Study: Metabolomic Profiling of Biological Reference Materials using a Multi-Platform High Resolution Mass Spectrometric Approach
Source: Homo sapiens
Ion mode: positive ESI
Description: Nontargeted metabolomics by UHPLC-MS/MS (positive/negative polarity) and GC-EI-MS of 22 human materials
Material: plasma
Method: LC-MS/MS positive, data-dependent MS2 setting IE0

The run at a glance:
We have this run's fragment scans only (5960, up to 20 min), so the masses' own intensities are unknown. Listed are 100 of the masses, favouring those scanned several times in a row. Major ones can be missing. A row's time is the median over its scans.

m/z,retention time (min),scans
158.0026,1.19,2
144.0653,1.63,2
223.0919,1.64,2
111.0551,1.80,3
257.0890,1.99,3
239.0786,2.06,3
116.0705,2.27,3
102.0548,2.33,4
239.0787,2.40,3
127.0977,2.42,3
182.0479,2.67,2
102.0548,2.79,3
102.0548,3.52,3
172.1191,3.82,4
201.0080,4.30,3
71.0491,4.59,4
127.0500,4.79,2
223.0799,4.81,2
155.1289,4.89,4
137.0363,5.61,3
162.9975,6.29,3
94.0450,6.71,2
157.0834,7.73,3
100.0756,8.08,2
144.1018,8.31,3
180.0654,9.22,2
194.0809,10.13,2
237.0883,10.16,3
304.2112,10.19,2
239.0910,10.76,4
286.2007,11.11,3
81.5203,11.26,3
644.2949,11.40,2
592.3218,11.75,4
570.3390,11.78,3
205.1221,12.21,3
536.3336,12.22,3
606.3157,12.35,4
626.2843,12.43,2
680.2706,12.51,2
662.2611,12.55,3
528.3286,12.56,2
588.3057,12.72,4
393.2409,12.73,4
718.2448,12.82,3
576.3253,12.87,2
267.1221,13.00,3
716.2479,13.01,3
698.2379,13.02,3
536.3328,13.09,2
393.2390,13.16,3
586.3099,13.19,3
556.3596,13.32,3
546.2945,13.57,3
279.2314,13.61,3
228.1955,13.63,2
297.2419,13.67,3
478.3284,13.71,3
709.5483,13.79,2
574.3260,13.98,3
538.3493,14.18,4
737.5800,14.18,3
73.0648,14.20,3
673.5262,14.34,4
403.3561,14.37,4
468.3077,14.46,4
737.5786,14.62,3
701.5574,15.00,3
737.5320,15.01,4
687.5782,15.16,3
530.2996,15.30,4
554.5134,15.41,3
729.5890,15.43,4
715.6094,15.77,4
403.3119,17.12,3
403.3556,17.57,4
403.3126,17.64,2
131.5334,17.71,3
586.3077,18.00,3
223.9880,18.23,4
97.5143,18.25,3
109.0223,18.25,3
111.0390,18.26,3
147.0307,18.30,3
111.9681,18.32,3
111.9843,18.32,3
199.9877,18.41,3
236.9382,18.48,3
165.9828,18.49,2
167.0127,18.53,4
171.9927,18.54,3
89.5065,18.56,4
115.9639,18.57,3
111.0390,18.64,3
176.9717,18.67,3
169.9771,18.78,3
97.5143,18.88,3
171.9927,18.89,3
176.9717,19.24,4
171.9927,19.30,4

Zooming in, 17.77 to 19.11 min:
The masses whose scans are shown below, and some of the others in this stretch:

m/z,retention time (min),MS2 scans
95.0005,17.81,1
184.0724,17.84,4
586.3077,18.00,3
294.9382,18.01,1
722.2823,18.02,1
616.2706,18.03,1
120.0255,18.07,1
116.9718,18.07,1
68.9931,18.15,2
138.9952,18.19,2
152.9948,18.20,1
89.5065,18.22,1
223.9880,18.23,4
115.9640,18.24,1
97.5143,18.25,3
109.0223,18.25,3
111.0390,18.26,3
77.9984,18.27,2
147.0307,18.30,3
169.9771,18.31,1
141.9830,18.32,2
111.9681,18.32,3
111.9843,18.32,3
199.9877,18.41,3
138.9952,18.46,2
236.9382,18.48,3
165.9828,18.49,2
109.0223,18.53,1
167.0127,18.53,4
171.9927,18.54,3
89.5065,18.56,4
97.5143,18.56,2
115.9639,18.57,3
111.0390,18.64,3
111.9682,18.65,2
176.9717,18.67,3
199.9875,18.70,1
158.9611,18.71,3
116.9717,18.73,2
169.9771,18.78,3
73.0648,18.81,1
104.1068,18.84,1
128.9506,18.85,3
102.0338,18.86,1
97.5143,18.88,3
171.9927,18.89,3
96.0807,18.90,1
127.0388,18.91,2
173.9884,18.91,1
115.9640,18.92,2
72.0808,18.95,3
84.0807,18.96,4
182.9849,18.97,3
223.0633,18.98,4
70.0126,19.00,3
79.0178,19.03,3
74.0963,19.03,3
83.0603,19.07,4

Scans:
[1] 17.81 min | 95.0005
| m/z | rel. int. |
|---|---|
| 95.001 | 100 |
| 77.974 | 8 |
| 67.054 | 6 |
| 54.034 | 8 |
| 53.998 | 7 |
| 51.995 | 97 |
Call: Likely chlorourea, NC(=O)NCl (CH3ClN2O, [M+H]+).
Peaks:
  m/z 77.974 CHClNO+
  m/z 95.001 precursor
Structure candidates for CH3ClN2O [M+H]+, most likely first:
  chlorourea, NC(=O)NCl (0.74)
  none of these (0.26)

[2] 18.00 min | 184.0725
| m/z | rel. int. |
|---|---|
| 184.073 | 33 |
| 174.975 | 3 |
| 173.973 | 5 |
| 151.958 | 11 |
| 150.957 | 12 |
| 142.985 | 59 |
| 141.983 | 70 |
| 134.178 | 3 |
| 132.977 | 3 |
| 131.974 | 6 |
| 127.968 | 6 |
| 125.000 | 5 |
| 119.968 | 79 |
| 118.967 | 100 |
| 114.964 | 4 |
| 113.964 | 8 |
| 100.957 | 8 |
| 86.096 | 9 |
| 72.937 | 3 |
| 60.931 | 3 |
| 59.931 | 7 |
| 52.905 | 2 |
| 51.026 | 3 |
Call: Ion formula C5H15NO4P+; adduct and structure open. This scan alone may not settle the call. Some main peaks are unassigned, so the spectrum may be mixed.

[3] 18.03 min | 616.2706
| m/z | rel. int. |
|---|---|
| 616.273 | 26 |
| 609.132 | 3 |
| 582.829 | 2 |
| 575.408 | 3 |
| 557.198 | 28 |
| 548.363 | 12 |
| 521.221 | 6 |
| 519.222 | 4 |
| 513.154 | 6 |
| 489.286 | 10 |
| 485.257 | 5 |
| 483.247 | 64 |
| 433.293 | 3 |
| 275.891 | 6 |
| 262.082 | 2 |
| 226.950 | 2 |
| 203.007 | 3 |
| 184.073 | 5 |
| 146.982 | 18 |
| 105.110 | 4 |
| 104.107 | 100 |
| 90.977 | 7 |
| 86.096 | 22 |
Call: Neutral losses: C3H9N to 557.198. Small ions: 104.107 C5H14NO+, 86.096 C5H12N+. No confident formula. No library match.

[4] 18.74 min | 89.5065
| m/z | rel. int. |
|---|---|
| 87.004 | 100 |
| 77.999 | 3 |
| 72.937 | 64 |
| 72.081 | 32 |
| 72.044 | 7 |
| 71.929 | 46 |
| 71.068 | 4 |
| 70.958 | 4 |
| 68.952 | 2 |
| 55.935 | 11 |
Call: No confident formula. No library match.

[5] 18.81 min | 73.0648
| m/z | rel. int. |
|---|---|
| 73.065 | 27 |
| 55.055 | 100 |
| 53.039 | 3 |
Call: C4H9O+; most likely C4H8O as [M+H]+. No structure assigned.
Peaks:
  m/z 55.055 C4H7+
  m/z 73.065 precursor
Structure candidates for C4H8O [M+H]+, most likely first:
  Butanal, CCCC=O (0.18)
  2-methylpropanal, CC(C)C=O (0.09)
  Butanone, CCC(C)=O (0.07)
  Cyclobutanol, OC1CCC1 (0.05)
  Tetrahydrofuran, C1CCOC1 (0.03)
  none of these (0.58)

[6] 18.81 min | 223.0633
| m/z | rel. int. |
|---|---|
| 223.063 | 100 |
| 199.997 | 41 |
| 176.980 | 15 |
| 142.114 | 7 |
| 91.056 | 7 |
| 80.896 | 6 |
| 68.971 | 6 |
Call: Likely siloxane background ion. This scan alone may not settle the call.

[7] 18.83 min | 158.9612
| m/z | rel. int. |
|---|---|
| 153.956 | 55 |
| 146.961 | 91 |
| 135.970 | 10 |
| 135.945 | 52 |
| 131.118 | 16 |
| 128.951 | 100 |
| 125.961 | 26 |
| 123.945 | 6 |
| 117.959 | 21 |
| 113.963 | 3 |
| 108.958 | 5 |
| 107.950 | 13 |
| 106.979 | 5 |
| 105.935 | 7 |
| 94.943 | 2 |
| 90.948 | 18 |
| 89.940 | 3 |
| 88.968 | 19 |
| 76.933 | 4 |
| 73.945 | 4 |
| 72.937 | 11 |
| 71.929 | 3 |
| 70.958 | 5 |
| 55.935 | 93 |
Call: Likely inorganic or metal-containing ion.

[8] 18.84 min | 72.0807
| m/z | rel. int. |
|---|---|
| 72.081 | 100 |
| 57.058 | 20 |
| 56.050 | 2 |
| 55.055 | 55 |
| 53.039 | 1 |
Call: C4H10N+; most likely C4H9N as [M+H]+. No structure assigned.
Peaks:
  m/z 55.055 C4H7+
  m/z 72.081 precursor
Structure candidates, most likely first:
  Pyrrolidine, C1CCNC1 as [M+H]+ (0.25)
  1-amino-2-methylpropan-2-ol, CC(C)(O)CN as [M+H-H2O]+ (0.05)
  none of these (0.70)

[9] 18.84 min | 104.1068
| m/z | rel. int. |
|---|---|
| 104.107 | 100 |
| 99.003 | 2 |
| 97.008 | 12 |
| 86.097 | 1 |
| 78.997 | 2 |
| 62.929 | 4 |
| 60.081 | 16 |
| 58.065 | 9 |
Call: [M]+ of C5H14NO; a weak lead is Choline, C[N+](C)(C)CCO or something close to it.
Peaks:
  m/z 58.065 C3H8N+
  m/z 60.081 C3H10N+
  m/z 104.107 precursor
Structure candidates for C5H14NO [M]+, most likely first:
  Choline, C[N+](C)(C)CCO (0.46)
  none of these (0.54)

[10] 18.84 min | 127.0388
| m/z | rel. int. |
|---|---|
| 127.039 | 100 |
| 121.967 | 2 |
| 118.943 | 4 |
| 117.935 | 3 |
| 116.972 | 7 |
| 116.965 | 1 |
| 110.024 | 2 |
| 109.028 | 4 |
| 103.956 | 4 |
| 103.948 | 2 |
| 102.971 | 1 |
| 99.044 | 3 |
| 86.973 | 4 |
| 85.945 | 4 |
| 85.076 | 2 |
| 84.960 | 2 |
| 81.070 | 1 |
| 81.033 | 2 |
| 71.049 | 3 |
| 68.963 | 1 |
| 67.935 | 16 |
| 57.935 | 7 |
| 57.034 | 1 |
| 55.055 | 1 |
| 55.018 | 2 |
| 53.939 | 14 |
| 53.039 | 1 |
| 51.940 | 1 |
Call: Ion formula C6H7O3+; adduct and structure open.

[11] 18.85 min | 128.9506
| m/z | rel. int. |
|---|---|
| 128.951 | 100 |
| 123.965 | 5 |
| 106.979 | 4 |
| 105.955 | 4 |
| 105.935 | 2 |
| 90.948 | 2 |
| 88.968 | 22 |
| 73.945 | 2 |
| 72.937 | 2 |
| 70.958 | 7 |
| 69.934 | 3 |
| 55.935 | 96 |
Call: Likely inorganic or metal-containing ion.

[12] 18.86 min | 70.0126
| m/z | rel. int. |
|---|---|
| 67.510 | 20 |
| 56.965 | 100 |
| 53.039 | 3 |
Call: Likely inorganic or metal-containing ion. This scan alone may not settle the call.

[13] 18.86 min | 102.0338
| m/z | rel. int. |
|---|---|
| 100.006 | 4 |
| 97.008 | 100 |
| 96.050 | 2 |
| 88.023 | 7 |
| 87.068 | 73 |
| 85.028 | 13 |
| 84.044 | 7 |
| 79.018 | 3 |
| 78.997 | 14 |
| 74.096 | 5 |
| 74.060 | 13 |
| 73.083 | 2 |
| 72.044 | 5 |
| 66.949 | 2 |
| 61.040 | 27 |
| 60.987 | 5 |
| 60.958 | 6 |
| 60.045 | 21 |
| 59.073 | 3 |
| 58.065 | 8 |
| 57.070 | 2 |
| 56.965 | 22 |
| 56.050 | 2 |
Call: No confident formula. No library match.

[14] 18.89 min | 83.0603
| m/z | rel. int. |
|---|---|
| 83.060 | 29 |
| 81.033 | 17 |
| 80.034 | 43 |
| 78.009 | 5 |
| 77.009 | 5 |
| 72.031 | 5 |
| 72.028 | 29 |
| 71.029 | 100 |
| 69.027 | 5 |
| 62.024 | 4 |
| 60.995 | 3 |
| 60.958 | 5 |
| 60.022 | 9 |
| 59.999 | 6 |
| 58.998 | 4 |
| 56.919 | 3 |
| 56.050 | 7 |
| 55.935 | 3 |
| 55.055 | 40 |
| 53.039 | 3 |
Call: C4H7N2+; most likely C4H6N2 as [M+H]+. No structure assigned. Some main peaks are unassigned, so the spectrum may be mixed.

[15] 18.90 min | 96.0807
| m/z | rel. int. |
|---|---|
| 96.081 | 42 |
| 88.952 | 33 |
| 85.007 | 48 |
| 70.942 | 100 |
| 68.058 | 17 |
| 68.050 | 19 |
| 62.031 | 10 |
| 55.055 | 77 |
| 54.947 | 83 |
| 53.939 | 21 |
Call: Ion formula probably C6H10N+.

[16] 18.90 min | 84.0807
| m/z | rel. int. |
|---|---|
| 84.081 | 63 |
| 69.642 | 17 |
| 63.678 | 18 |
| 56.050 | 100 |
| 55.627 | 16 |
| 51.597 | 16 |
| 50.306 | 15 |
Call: C5H10N+; most likely C5H9N as [M+H]+. No structure assigned. This scan alone may not settle the call.
Peaks:
  m/z 56.050 C3H6N+
  m/z 84.081 precursor
Structure candidates for C5H9N [M+H]+, most likely first:
  1-methyl-1-azaspiro[2.2]pentane, CN1CC12CC2 (0.06)
  2-Methylbutyronitrile, CCC(C)C#N (0.04)
  N-ethylcyclopropen-1-amine, CCNC1=CC1 (0.03)
  none of these (0.87)

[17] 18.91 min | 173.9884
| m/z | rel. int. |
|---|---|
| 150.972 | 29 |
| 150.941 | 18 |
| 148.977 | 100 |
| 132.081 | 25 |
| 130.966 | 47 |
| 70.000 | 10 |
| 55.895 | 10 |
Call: Likely inorganic or metal-containing ion.

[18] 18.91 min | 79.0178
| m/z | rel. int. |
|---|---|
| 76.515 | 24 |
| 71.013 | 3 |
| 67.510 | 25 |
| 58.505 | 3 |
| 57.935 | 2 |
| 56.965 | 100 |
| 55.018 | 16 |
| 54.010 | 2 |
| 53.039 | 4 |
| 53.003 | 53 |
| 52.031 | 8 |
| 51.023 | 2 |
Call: Ion formula C5H3O+; adduct and structure open. Possibly formed in the source.

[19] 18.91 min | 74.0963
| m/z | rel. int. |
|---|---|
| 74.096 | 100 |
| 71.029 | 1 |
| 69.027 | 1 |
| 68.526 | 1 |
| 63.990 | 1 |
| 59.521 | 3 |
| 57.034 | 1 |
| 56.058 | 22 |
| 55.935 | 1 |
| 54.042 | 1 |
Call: Ion formula C4H12N+; adduct and structure open.

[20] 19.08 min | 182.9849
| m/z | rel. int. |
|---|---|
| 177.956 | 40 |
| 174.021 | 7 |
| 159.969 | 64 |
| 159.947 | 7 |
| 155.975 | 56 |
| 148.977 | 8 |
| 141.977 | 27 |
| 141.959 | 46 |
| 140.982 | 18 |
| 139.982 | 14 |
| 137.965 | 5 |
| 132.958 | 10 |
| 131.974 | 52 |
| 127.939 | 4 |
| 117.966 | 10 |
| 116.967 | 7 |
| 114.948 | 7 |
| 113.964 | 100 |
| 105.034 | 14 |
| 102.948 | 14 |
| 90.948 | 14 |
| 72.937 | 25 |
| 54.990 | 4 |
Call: Likely inorganic or metal-containing ion.

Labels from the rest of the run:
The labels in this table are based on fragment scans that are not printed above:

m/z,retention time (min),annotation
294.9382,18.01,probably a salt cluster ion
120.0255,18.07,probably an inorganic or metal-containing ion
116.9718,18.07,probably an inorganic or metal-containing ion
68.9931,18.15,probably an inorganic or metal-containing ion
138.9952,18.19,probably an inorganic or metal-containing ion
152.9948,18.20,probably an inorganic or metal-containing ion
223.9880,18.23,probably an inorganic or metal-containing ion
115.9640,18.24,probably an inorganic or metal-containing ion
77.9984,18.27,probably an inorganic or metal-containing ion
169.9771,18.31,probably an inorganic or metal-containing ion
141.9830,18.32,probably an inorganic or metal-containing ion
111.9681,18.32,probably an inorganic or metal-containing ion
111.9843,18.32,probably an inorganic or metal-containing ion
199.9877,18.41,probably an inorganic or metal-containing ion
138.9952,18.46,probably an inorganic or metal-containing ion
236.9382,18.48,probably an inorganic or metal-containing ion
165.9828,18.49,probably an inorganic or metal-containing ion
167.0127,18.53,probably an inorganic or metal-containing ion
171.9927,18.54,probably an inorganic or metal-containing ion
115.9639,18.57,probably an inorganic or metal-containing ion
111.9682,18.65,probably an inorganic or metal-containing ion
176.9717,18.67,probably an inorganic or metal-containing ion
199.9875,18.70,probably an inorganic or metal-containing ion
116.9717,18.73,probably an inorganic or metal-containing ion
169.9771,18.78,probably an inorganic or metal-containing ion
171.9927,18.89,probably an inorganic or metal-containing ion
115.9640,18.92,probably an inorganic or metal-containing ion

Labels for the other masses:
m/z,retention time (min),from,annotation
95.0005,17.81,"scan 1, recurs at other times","likely chlorourea, CH3ClN2O [M+H]+ (perhaps background, or a peak's tail)"
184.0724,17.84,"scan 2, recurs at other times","probably C5H15NO4P+ (the spectrum may be mixed) (perhaps background, or a peak's tail)"
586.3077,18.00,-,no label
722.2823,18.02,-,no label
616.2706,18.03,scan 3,no label
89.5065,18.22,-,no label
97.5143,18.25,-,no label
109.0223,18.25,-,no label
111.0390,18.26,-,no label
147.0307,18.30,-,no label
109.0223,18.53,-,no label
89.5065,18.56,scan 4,no label
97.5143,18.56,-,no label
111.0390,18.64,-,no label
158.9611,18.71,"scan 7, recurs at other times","probably an inorganic or metal-containing ion (perhaps background, or a peak's tail)"
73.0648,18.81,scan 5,probably C4H8O [M+H]+
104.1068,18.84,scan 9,"tentatively Choline or an isomer, C5H14NO [M]+"
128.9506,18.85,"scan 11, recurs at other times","probably an inorganic or metal-containing ion (perhaps background, or a peak's tail)"
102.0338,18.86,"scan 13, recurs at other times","no label (perhaps background, or a peak's tail)"
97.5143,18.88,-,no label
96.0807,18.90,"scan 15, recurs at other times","tentatively C6H10N+ (perhaps background, or a peak's tail)"
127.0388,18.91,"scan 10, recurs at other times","probably C6H7O3+ (perhaps background, or a peak's tail)"
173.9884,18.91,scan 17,probably an inorganic or metal-containing ion
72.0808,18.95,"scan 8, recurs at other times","probably C4H9N [M+H]+ (perhaps background, or a peak's tail)"
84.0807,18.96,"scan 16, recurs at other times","probably C5H9N [M+H]+ (perhaps background, or a peak's tail)"
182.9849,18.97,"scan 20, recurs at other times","probably an inorganic or metal-containing ion (perhaps background, or a peak's tail)"
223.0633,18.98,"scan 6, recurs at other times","probably a siloxane background ion (perhaps background, or a peak's tail)"
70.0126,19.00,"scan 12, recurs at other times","probably an inorganic or metal-containing ion (perhaps background, or a peak's tail)"
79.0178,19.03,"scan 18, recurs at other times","probably C5H3O+ (perhaps background, or a peak's tail)"
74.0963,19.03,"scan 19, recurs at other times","probably C4H12N+ (perhaps background, or a peak's tail)"
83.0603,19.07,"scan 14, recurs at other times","probably C4H6N2 [M+H]+ (the spectrum may be mixed) (perhaps background, or a peak's tail)"